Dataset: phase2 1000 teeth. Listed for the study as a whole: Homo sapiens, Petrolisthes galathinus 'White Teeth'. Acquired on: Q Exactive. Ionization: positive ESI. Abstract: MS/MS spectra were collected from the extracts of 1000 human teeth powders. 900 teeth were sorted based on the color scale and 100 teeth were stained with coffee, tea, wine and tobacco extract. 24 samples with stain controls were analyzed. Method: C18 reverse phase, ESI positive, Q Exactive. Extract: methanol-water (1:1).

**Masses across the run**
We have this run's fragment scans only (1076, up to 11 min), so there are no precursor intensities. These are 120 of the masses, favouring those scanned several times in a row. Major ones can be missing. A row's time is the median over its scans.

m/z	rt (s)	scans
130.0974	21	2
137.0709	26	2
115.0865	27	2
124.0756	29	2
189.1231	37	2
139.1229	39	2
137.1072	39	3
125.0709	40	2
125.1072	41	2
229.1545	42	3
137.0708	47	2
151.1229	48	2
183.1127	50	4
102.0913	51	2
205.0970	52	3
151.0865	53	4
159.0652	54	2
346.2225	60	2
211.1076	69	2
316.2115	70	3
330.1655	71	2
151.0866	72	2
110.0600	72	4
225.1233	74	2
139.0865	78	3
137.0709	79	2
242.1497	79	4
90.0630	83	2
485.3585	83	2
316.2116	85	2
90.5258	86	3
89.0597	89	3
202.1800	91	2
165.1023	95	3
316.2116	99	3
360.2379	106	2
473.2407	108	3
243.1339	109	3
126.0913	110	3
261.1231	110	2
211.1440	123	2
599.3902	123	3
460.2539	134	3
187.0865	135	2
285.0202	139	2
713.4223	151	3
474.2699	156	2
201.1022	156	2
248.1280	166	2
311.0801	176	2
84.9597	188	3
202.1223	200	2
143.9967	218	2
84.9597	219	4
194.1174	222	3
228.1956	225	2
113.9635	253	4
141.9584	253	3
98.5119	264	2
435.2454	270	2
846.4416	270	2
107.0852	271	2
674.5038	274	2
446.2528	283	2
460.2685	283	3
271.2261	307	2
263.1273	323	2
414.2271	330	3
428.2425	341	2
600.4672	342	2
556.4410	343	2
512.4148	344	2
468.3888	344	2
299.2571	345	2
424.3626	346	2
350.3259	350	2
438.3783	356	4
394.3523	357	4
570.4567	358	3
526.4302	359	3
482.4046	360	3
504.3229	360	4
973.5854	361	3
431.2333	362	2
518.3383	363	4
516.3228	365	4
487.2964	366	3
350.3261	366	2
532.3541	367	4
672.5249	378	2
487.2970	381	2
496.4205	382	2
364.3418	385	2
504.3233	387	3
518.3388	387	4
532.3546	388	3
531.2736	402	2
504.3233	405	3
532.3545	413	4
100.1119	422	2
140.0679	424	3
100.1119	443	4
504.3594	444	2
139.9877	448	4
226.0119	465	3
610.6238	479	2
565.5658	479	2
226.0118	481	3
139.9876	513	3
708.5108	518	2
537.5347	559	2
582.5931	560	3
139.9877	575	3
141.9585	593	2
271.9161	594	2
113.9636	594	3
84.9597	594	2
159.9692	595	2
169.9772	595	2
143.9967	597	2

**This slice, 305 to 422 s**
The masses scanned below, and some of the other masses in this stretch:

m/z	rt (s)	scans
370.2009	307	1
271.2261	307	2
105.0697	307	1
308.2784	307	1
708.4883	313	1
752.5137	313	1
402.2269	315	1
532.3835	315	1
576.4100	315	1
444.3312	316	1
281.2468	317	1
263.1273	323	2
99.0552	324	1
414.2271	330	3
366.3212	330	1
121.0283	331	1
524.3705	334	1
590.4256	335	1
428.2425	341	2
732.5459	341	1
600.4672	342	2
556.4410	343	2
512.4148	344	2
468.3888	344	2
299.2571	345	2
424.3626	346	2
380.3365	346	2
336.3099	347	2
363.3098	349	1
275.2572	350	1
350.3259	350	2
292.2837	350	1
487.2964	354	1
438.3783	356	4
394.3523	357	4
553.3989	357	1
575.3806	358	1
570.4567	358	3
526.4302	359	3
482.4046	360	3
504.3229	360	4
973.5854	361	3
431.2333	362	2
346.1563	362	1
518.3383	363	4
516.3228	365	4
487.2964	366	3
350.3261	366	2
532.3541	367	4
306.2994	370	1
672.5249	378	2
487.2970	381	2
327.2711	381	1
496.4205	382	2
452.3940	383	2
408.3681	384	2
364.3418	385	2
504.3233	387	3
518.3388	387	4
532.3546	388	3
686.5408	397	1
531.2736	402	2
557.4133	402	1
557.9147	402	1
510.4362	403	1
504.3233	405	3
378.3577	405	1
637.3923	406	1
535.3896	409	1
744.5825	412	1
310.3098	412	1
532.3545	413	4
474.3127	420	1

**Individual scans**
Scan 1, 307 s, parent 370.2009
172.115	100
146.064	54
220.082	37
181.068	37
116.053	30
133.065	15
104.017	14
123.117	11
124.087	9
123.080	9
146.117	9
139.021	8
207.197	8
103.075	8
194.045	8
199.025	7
Tentative composition C22H28NO4+. This scan alone may not settle the call.

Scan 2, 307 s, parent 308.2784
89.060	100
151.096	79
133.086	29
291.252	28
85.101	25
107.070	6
[M+NH4]+ of C16H34O4; a weak lead is 2-[2-(2-decoxyethoxy)ethoxy]ethanol, CCCCCCCCCCOCCOCCOCCO or something close to it. Likely class: Organooxygen compounds.
Peak assignments: 291.252 C16H35O4+ loss of NH3; 151.096 C6H15O4+; 107.070 C4H11O3+; 85.101 C6H13+

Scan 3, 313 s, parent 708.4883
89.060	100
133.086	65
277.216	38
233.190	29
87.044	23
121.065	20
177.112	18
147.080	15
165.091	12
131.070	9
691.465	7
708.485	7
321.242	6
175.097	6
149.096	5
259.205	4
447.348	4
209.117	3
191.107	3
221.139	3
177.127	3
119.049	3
[M+NH4]+ of C36H66O12; best candidate, uncertain: Octoxynol-11, CC(C)(C)CC(C)(C)c1ccc(OCCOCCOCCOCCOCCOCCOCCOCCOCCOCCOCCO)cc1.
Structure candidates for C36H66O12 [M+NH4]+, most likely first: Octoxynol-11, CC(C)(C)CC(C)(C)c1ccc(OCCOCCOCCOCCOCCOCCOCCOCCOCCOCCOCCO)cc1, p=0.58; CCCCCCCCc1ccc(OCCOCCOCCOCCOCCOCCOCCOCCOCCOCCOCCO)cc1, p=0.08; something else, p=0.34
Peak assignments: 708.485 precursor; 691.465 C36H67O12+ loss of NH3; 321.242 C20H33O3+; 277.216 C18H29O2+; 233.190 C16H25O+; 177.112 C8H17O4+; 175.097 C8H15O4+; 165.091 C10H13O2+; 149.096 C10H13O+; 147.080 C10H11O+; 133.086 C6H13O3+; 131.070 C6H11O3+; 121.065 C8H9O+; 89.060 C4H9O2+; 87.044 C4H7O2+

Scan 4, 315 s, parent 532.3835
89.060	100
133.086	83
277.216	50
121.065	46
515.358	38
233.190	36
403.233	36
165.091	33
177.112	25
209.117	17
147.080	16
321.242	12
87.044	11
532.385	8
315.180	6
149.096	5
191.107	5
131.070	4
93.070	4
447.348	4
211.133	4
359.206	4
[M+NH4]+ of C28H50O8, probably CC(C)(C)CC(C)(C)c1ccc(OCCOCCOCCOCCOCCOCCOCCO)cc1. Likely class: Benzene and substituted derivatives.
Structure candidates for C28H50O8 [M+NH4]+, most likely first: CC(C)(C)CC(C)(C)c1ccc(OCCOCCOCCOCCOCCOCCOCCO)cc1, p=0.74; something else, p=0.26
Peak assignments: 532.385 precursor; 515.358 C28H51O8+ loss of NH3; 403.233 C20H35O8+; 315.180 C16H27O6+; 277.216 C18H29O2+; 233.190 C16H25O+; 209.117 C12H17O3+; 191.107 C12H15O2+; 165.091 C10H13O2+; 149.096 C10H13O+; 147.080 C10H11O+; 131.070 C6H11O3+; 121.065 C8H9O+; 93.070 C7H9+; 87.044 C4H7O2+

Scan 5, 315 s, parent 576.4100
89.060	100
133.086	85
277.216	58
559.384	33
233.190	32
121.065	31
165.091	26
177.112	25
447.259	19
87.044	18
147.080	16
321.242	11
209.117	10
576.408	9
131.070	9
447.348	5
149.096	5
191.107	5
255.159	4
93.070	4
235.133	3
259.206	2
[M+NH4]+ of C30H54O9; best candidate, uncertain: Anapoe-X-114, CC(C)(C)CC(C)(C)c1ccc(OCCOCCOCCOCCOCCOCCOCCOCCO)cc1.
Structure candidates for C30H54O9 [M+NH4]+, most likely first: Anapoe-X-114, CC(C)(C)CC(C)(C)c1ccc(OCCOCCOCCOCCOCCOCCOCCOCCO)cc1, p=0.53; CCCCCCCCc1ccc(OCCOCCOCCOCCOCCOCCOCCOCCO)cc1, p=0.11; something else, p=0.36
Peak assignments: 576.408 precursor; 559.384 C30H55O9+ loss of NH3; 447.348 C28H47O4+; 447.259 C22H39O9+; 277.216 C18H29O2+; 255.159 C14H23O4+; 233.190 C16H25O+; 209.117 C12H17O3+; 191.107 C12H15O2+; 177.112 C8H17O4+; 165.091 C10H13O2+; 149.096 C10H13O+; 147.080 C10H11O+; 133.086 C6H13O3+; 131.070 C6H11O3+; 121.065 C8H9O+; 93.070 C7H9+; 89.060 C4H9O2+; 87.044 C4H7O2+

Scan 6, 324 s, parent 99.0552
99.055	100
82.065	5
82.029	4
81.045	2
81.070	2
C4H7N2O+; most likely C4H6N2O as [M+H]+. No structure assigned.
Peak assignments: 99.055 precursor; 82.029 C4H4NO+ loss of NH3; 81.045 C4H5N2+ loss of H2O

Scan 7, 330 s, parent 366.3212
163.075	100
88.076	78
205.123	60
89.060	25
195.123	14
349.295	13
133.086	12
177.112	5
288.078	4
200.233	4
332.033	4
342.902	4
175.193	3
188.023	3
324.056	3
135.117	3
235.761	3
The ion is C19H44NO5+.

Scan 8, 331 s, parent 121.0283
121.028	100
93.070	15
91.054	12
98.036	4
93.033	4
C7H5O2+; most likely C7H4O2 as [M+H]+. No structure assigned.

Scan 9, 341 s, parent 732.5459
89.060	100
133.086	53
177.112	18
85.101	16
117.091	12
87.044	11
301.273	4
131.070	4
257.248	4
[M+NH4]+ of C36H74O13; a weak lead is CCCCCCCCCCCCOCCOCCOCCOCCOCCOCCOCCOCCOCCOCCOCCOCCO or something close to it. Likely class: Organooxygen compounds.
Peak assignments: 177.112 C8H17O4+; 133.086 C6H13O3+; 117.091 C6H13O2+; 89.060 C4H9O2+; 87.044 C4H7O2+; 85.101 C6H13+

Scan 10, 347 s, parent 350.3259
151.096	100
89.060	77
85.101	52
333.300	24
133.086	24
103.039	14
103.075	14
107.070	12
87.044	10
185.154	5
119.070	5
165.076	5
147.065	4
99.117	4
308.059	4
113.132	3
[M+NH4]+ of C19H40O4; a weak lead is 2-[2-(2-tridecoxyethoxy)ethoxy]ethanol, CCCCCCCCCCCCCOCCOCCOCCO or something close to it. Likely class: Organooxygen compounds.
Peak assignments: 333.300 C19H41O4+ loss of NH3; 185.154 C11H21O2+; 151.096 C6H15O4+; 119.070 C5H11O3+; 107.070 C4H11O3+; 103.075 C5H11O2+; 103.039 C4H7O3+; 99.117 C7H15+; 87.044 C4H7O2+; 85.101 C6H13+

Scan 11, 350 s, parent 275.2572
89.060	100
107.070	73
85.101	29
[M+H]+ of C16H34O3; probably 2-(2-dodecoxyethoxy)ethanol, CCCCCCCCCCCCOCCOCCO or a near isomer. Likely class: Organooxygen compounds.
Peak assignments: 107.070 C4H11O3+; 85.101 C6H13+

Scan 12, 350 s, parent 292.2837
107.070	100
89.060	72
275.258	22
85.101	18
Elutes with scan 11, and together they fit one molecule, C16H34O3, as [M+H]+ there and [M+NH4]+ here. [M+NH4]+ of C16H34O3; a weak lead is 2-(2-dodecoxyethoxy)ethanol, CCCCCCCCCCCCOCCOCCO or something close to it. Likely class: Organooxygen compounds.
Peak assignments: 275.258 C16H35O3+ loss of NH3; 107.070 C4H11O3+; 85.101 C6H13+

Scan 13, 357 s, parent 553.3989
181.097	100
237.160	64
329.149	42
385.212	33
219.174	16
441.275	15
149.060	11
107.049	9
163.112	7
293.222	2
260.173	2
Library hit: Antioxidant 1024; C34H52N2O4; [M+H]+; CC(C)(C)c1cc(CCC(=O)NNC(=O)CCc2cc(C(C)(C)C)c(O)c(C(C)(C)C)c2)cc(C(C)(C)C)c1O.
Peak assignments: 441.275 C26H37N2O4+; 385.212 C22H29N2O4+; 329.149 C18H21N2O4+; 293.222 C17H29N2O2+; 237.160 C13H21N2O2+; 219.174 C15H23O+; 181.097 C9H13N2O2+; 163.112 C11H15O+; 149.060 C9H9O2+

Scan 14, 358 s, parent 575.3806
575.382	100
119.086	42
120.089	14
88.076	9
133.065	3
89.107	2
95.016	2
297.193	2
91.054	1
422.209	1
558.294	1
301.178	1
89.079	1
Elutes with scan 13, and together they fit one molecule, C34H52N2O4, as [M+H]+ there and [M+Na]+ here. [M+Na]+ of C34H52N2O4, probably Antioxidant 1024, CC(C)(C)c1cc(CCC(=O)NNC(=O)CCc2cc(C(C)(C)C)c(O)c(C(C)(C)C)c2)cc(C(C)(C)C)c1O. Likely class: Benzene and substituted derivatives. Another ion of the same compound would help confirm this.
Peak assignments: 575.382 precursor; 133.065 C9H9O+; 119.086 C9H11+; 89.107 C4H13N2+; 88.076 C4H10NO+

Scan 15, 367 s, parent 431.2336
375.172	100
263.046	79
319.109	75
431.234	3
Neutral losses: C4H8 to 375.172. Candidate ion formulas, none certain: C25H36O4P+ 0.38. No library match.

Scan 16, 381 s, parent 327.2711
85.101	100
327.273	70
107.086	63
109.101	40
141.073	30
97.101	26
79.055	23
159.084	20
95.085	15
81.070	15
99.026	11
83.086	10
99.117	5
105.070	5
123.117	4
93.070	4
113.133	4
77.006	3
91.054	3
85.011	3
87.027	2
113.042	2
Fragments with one fitting formula: 109.101 C8H13+, 107.086 C8H11+, 99.117 C7H15+, 97.101 C7H13+, 95.085 C7H11+, 85.101 C6H13+, 83.086 C6H11+, 81.070 C6H9+, 79.055 C6H7+. Candidate ion formulas, none certain: C20H39OS+ 0.43. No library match.

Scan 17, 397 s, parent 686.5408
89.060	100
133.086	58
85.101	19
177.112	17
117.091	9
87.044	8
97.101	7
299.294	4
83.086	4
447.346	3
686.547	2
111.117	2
[M+NH4]+ of C35H72O11; a weak lead is CCCCCCCCCCCCCCCOCCOCCOCCOCCOCCOCCOCCOCCOCCOCCO or something close to it. Likely class: Organooxygen compounds.
Peak assignments: 686.547 precursor; 299.294 C19H39O2+; 177.112 C8H17O4+; 133.086 C6H13O3+; 117.091 C6H13O2+; 97.101 C7H13+; 89.060 C4H9O2+; 87.044 C4H7O2+; 85.101 C6H13+

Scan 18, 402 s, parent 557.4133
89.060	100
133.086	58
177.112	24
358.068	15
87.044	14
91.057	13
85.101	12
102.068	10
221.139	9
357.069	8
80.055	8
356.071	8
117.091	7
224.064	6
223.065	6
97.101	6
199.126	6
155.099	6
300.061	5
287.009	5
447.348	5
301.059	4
Fragments with one fitting formula: 133.086 C6H13O3+, 117.091 C6H13O2+, 97.101 C7H13+, 89.060 C4H9O2+, 87.044 C4H7O2+, 85.101 C6H13+. Formula: undetermined. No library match.

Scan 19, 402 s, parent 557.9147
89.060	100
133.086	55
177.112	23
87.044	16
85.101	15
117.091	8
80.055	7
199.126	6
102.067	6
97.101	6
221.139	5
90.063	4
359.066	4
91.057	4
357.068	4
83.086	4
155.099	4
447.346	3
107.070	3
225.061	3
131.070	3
Fragments with one fitting formula: 133.086 C6H13O3+, 117.091 C6H13O2+, 97.101 C7H13+, 89.060 C4H9O2+, 87.044 C4H7O2+, 85.101 C6H13+. Formula: undetermined. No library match.

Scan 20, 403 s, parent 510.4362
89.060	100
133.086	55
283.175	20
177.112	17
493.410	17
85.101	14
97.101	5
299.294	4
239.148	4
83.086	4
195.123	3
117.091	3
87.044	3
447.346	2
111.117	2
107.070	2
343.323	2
[M+NH4]+ of C27H56O7; a weak lead is CCCCCCCCCCCCCCCOCCOCCOCCOCCOCCOCCO or something close to it. Likely class: Organooxygen compounds.
Peak assignments: 493.410 C27H57O7+ loss of NH3; 283.175 C12H27O7+; 97.101 C7H13+; 85.101 C6H13+

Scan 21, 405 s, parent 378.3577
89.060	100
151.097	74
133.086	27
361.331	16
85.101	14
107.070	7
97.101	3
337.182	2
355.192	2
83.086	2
[M+NH4]+ of C21H44O4; a weak lead is 2-[2-(2-pentadecoxyethoxy)ethoxy]ethanol, CCCCCCCCCCCCCCCOCCOCCOCCO or something close to it. Likely class: Organooxygen compounds.
Peak assignments: 361.331 C21H45O4+ loss of NH3; 151.097 C6H15O4+; 107.070 C4H11O3+; 85.101 C6H13+

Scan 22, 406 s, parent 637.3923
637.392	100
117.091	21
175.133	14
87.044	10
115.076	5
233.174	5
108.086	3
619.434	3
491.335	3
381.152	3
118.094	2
Neutral losses: C6H10O4 to 491.335. Candidate ion formulas, none certain: C35H57O10+ 0.51. If right, neutral C35H56O10, [M+H]+. If C35H57O10+: fragment formulas: 491.335 C29H47O6+, 233.174 C12H25O4+, 175.133 C9H19O3+, 117.091 C6H13O2+, 115.076 C6H11O2+, 87.044 C4H7O2+. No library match.

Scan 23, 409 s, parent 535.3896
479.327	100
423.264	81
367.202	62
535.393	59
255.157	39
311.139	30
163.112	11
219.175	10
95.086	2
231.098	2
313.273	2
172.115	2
Neutral losses: C4H8 to 479.327. Fragments with one fitting formula: 163.112 C11H15O+. Formula: undetermined. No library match.

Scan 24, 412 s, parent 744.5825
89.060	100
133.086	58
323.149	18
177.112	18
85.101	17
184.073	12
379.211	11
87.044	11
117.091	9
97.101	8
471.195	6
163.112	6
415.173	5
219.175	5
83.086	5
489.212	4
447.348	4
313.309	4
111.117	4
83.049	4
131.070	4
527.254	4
[M+NH4]+ of C38H78O12; a weak lead is CCCCCCCCCCCCCCCCOCCOCCOCCOCCOCCOCCOCCOCCOCCOCCOCCO or something close to it. Likely class: Organooxygen compounds.
Peak assignments: 379.211 C21H31O6+; 323.149 C17H23O6+; 219.175 C15H23O+; 177.112 C8H17O4+; 163.112 C11H15O+; 133.086 C6H13O3+; 117.091 C6H13O2+; 97.101 C7H13+; 89.060 C4H9O2+; 87.044 C4H7O2+; 85.101 C6H13+; 83.086 C6H11+

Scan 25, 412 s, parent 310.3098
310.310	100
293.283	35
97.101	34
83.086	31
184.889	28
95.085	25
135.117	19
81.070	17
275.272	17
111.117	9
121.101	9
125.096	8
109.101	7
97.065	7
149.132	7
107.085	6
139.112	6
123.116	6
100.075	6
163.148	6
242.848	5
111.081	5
C20H40NO+; most likely C20H39NO as [M+H]+. No structure assigned.
Peak assignments: 310.310 precursor; 293.283 C20H37O+ loss of NH3; 275.272 C20H35+ loss of H2O + NH3; 163.148 C12H19+; 149.132 C11H17+; 139.112 C9H15O+; 135.117 C10H15+; 125.096 C8H13O+; 123.116 C9H15+; 121.101 C9H13+; 111.117 C8H15+; 111.081 C7H11O+; 109.101 C8H13+; 107.085 C8H11+; 100.075 C5H10NO+; 97.101 C7H13+; 97.065 C6H9O+; 95.085 C7H11+; 83.086 C6H11+; 81.070 C6H9+

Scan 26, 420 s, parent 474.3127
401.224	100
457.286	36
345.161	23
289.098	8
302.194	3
Tentative composition C28H45NO3P+. This scan alone may not settle the call.
Peak assignments: 457.286 C28H42O3P+ loss of NH3; 401.224 C24H34O3P+ loss of C4H11N; 345.161 C20H26O3P+; 289.098 C16H18O3P+

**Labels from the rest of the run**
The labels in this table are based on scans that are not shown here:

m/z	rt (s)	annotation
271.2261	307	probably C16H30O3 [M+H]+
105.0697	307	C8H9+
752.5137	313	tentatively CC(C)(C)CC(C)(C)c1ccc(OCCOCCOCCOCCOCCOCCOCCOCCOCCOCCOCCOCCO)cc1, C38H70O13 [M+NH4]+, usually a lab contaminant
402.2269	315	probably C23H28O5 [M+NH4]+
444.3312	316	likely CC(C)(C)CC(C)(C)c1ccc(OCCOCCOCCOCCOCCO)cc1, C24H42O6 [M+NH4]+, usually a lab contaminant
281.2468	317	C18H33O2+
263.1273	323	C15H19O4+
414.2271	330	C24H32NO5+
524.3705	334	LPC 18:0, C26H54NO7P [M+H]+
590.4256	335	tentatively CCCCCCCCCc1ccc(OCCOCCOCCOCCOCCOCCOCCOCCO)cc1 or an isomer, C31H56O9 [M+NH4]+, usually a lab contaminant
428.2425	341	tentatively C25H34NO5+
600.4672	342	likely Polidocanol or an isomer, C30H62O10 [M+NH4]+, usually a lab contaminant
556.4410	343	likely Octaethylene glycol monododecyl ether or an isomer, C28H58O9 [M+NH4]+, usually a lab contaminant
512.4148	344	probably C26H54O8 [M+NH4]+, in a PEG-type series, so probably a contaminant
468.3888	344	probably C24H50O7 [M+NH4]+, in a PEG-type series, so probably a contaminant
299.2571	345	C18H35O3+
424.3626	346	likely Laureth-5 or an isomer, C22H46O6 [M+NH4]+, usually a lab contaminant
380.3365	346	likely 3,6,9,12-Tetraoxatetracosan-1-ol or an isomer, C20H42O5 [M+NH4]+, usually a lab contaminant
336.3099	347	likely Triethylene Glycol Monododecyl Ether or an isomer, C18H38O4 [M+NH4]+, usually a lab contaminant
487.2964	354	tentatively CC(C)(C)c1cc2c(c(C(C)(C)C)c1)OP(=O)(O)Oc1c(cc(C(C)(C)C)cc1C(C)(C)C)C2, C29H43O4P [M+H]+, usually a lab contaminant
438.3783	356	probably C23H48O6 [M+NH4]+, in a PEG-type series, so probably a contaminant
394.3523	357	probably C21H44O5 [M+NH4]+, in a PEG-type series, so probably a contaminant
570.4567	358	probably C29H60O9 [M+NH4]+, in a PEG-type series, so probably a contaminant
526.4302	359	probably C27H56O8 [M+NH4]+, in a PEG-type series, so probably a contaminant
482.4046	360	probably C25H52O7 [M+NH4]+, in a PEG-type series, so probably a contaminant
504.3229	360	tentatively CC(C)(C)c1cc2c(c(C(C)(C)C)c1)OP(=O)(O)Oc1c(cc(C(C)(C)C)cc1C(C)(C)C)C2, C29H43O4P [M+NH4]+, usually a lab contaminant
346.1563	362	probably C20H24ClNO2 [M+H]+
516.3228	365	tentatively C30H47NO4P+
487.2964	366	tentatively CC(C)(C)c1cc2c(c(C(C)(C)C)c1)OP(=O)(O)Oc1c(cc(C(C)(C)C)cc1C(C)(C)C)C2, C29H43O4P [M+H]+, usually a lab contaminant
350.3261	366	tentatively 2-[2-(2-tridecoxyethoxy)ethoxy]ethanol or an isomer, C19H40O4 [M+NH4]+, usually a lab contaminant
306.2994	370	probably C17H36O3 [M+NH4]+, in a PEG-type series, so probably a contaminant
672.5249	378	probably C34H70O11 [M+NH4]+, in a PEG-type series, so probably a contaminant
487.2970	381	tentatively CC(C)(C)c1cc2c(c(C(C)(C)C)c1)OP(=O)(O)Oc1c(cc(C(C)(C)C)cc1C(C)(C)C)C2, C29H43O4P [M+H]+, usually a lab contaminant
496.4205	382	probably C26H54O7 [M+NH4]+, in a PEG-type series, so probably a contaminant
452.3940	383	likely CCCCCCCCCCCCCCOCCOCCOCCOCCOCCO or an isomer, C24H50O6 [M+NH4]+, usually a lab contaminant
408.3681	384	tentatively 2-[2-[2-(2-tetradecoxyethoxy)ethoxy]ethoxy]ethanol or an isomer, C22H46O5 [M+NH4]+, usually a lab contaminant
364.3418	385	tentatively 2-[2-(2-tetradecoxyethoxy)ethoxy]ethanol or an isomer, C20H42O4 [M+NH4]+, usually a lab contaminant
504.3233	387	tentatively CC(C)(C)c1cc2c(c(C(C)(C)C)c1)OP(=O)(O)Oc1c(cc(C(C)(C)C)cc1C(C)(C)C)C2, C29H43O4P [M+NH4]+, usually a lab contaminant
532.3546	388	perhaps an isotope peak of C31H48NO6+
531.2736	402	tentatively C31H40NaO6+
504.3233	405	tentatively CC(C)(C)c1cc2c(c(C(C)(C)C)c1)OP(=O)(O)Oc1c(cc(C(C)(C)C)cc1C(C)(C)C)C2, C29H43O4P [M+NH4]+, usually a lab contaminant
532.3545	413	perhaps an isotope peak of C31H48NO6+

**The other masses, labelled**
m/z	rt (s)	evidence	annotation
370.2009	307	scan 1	tentatively C22H28NO4+
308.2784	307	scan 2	tentatively 2-[2-(2-decoxyethoxy)ethoxy]ethanol or an isomer, C16H34O4 [M+NH4]+, usually a lab contaminant
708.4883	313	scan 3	tentatively Octoxynol-11, C36H66O12 [M+NH4]+, usually a lab contaminant
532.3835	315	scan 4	likely CC(C)(C)CC(C)(C)c1ccc(OCCOCCOCCOCCOCCOCCOCCO)cc1, C28H50O8 [M+NH4]+, usually a lab contaminant
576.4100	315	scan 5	tentatively Anapoe-X-114, C30H54O9 [M+NH4]+, usually a lab contaminant
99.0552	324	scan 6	probably C4H6N2O [M+H]+
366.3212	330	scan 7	probably C19H44NO5+
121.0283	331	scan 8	probably C7H4O2 [M+H]+
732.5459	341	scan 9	tentatively CCCCCCCCCCCCOCCOCCOCCOCCOCCOCCOCCOCCOCCOCCOCCOCCO or an isomer, C36H74O13 [M+NH4]+, usually a lab contaminant
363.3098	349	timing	probably [M+H]+ of the molecule that gives 380.3365 (likely 3,6,9,12-Tetraoxatetracosan-1-ol or an isomer), usually a lab contaminant
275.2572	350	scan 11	likely 2-(2-dodecoxyethoxy)ethanol or an isomer, C16H34O3 [M+H]+, usually a lab contaminant
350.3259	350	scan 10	tentatively 2-[2-(2-tridecoxyethoxy)ethoxy]ethanol or an isomer, C19H40O4 [M+NH4]+, usually a lab contaminant
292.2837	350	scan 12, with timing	probably [M+NH4]+ of the molecule that gives 275.2572 (likely 2-(2-dodecoxyethoxy)ethanol or an isomer), usually a lab contaminant
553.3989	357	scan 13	putatively Antioxidant 1024, C34H52N2O4 [M+H]+, usually a lab contaminant
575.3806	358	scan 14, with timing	probably [M+Na]+ of the molecule that gives 553.3989 (putatively Antioxidant 1024), usually a lab contaminant
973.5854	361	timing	probably [2M+H]+ of the molecule that gives 504.3229 (C29H43O4P), usually a lab contaminant
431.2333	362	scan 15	unlabelled
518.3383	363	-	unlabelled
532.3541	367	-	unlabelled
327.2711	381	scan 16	unlabelled
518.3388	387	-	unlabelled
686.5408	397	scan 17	tentatively CCCCCCCCCCCCCCCOCCOCCOCCOCCOCCOCCOCCOCCOCCOCCO or an isomer, C35H72O11 [M+NH4]+, usually a lab contaminant
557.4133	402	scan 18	unlabelled
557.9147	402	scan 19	unlabelled
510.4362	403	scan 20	tentatively CCCCCCCCCCCCCCCOCCOCCOCCOCCOCCOCCO or an isomer, C27H56O7 [M+NH4]+, usually a lab contaminant
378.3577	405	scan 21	tentatively 2-[2-(2-pentadecoxyethoxy)ethoxy]ethanol or an isomer, C21H44O4 [M+NH4]+, usually a lab contaminant
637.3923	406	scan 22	unlabelled
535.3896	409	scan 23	unlabelled
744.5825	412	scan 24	tentatively CCCCCCCCCCCCCCCCOCCOCCOCCOCCOCCOCCOCCOCCOCCOCCOCCO or an isomer, C38H78O12 [M+NH4]+, usually a lab contaminant
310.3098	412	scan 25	probably C20H39NO [M+H]+
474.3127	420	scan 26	tentatively C28H45NO3P+

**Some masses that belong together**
- At 346 s, 2 masses probably come from one molecule, likely 3,6,9,12-Tetraoxatetracosan-1-ol or an isomer (C20H42O5), usually a lab contaminant: 380.3365 [M+NH4]+ and 363.3098 [M+H]+.
- At 350 s, 2 masses probably come from one molecule, likely 2-(2-dodecoxyethoxy)ethanol or an isomer (C16H34O3), usually a lab contaminant: 275.2572 [M+H]+ and 292.2837 [M+NH4]+.
- At 357 s, 2 masses probably come from one molecule, putatively Antioxidant 1024 (C34H52N2O4), usually a lab contaminant: 553.3989 [M+H]+ and 575.3806 [M+Na]+.
- At 360 s, 2 masses probably come from one molecule, tentatively CC(C)(C)c1cc2c(c(C(C)(C)C)c1)OP(=O)(O)Oc1c(cc(C(C)(C)C)cc1C(C)(C)C)C2 (C29H43O4P), usually a lab contaminant: 504.3229 [M+NH4]+ and 973.5854 [2M+H]+.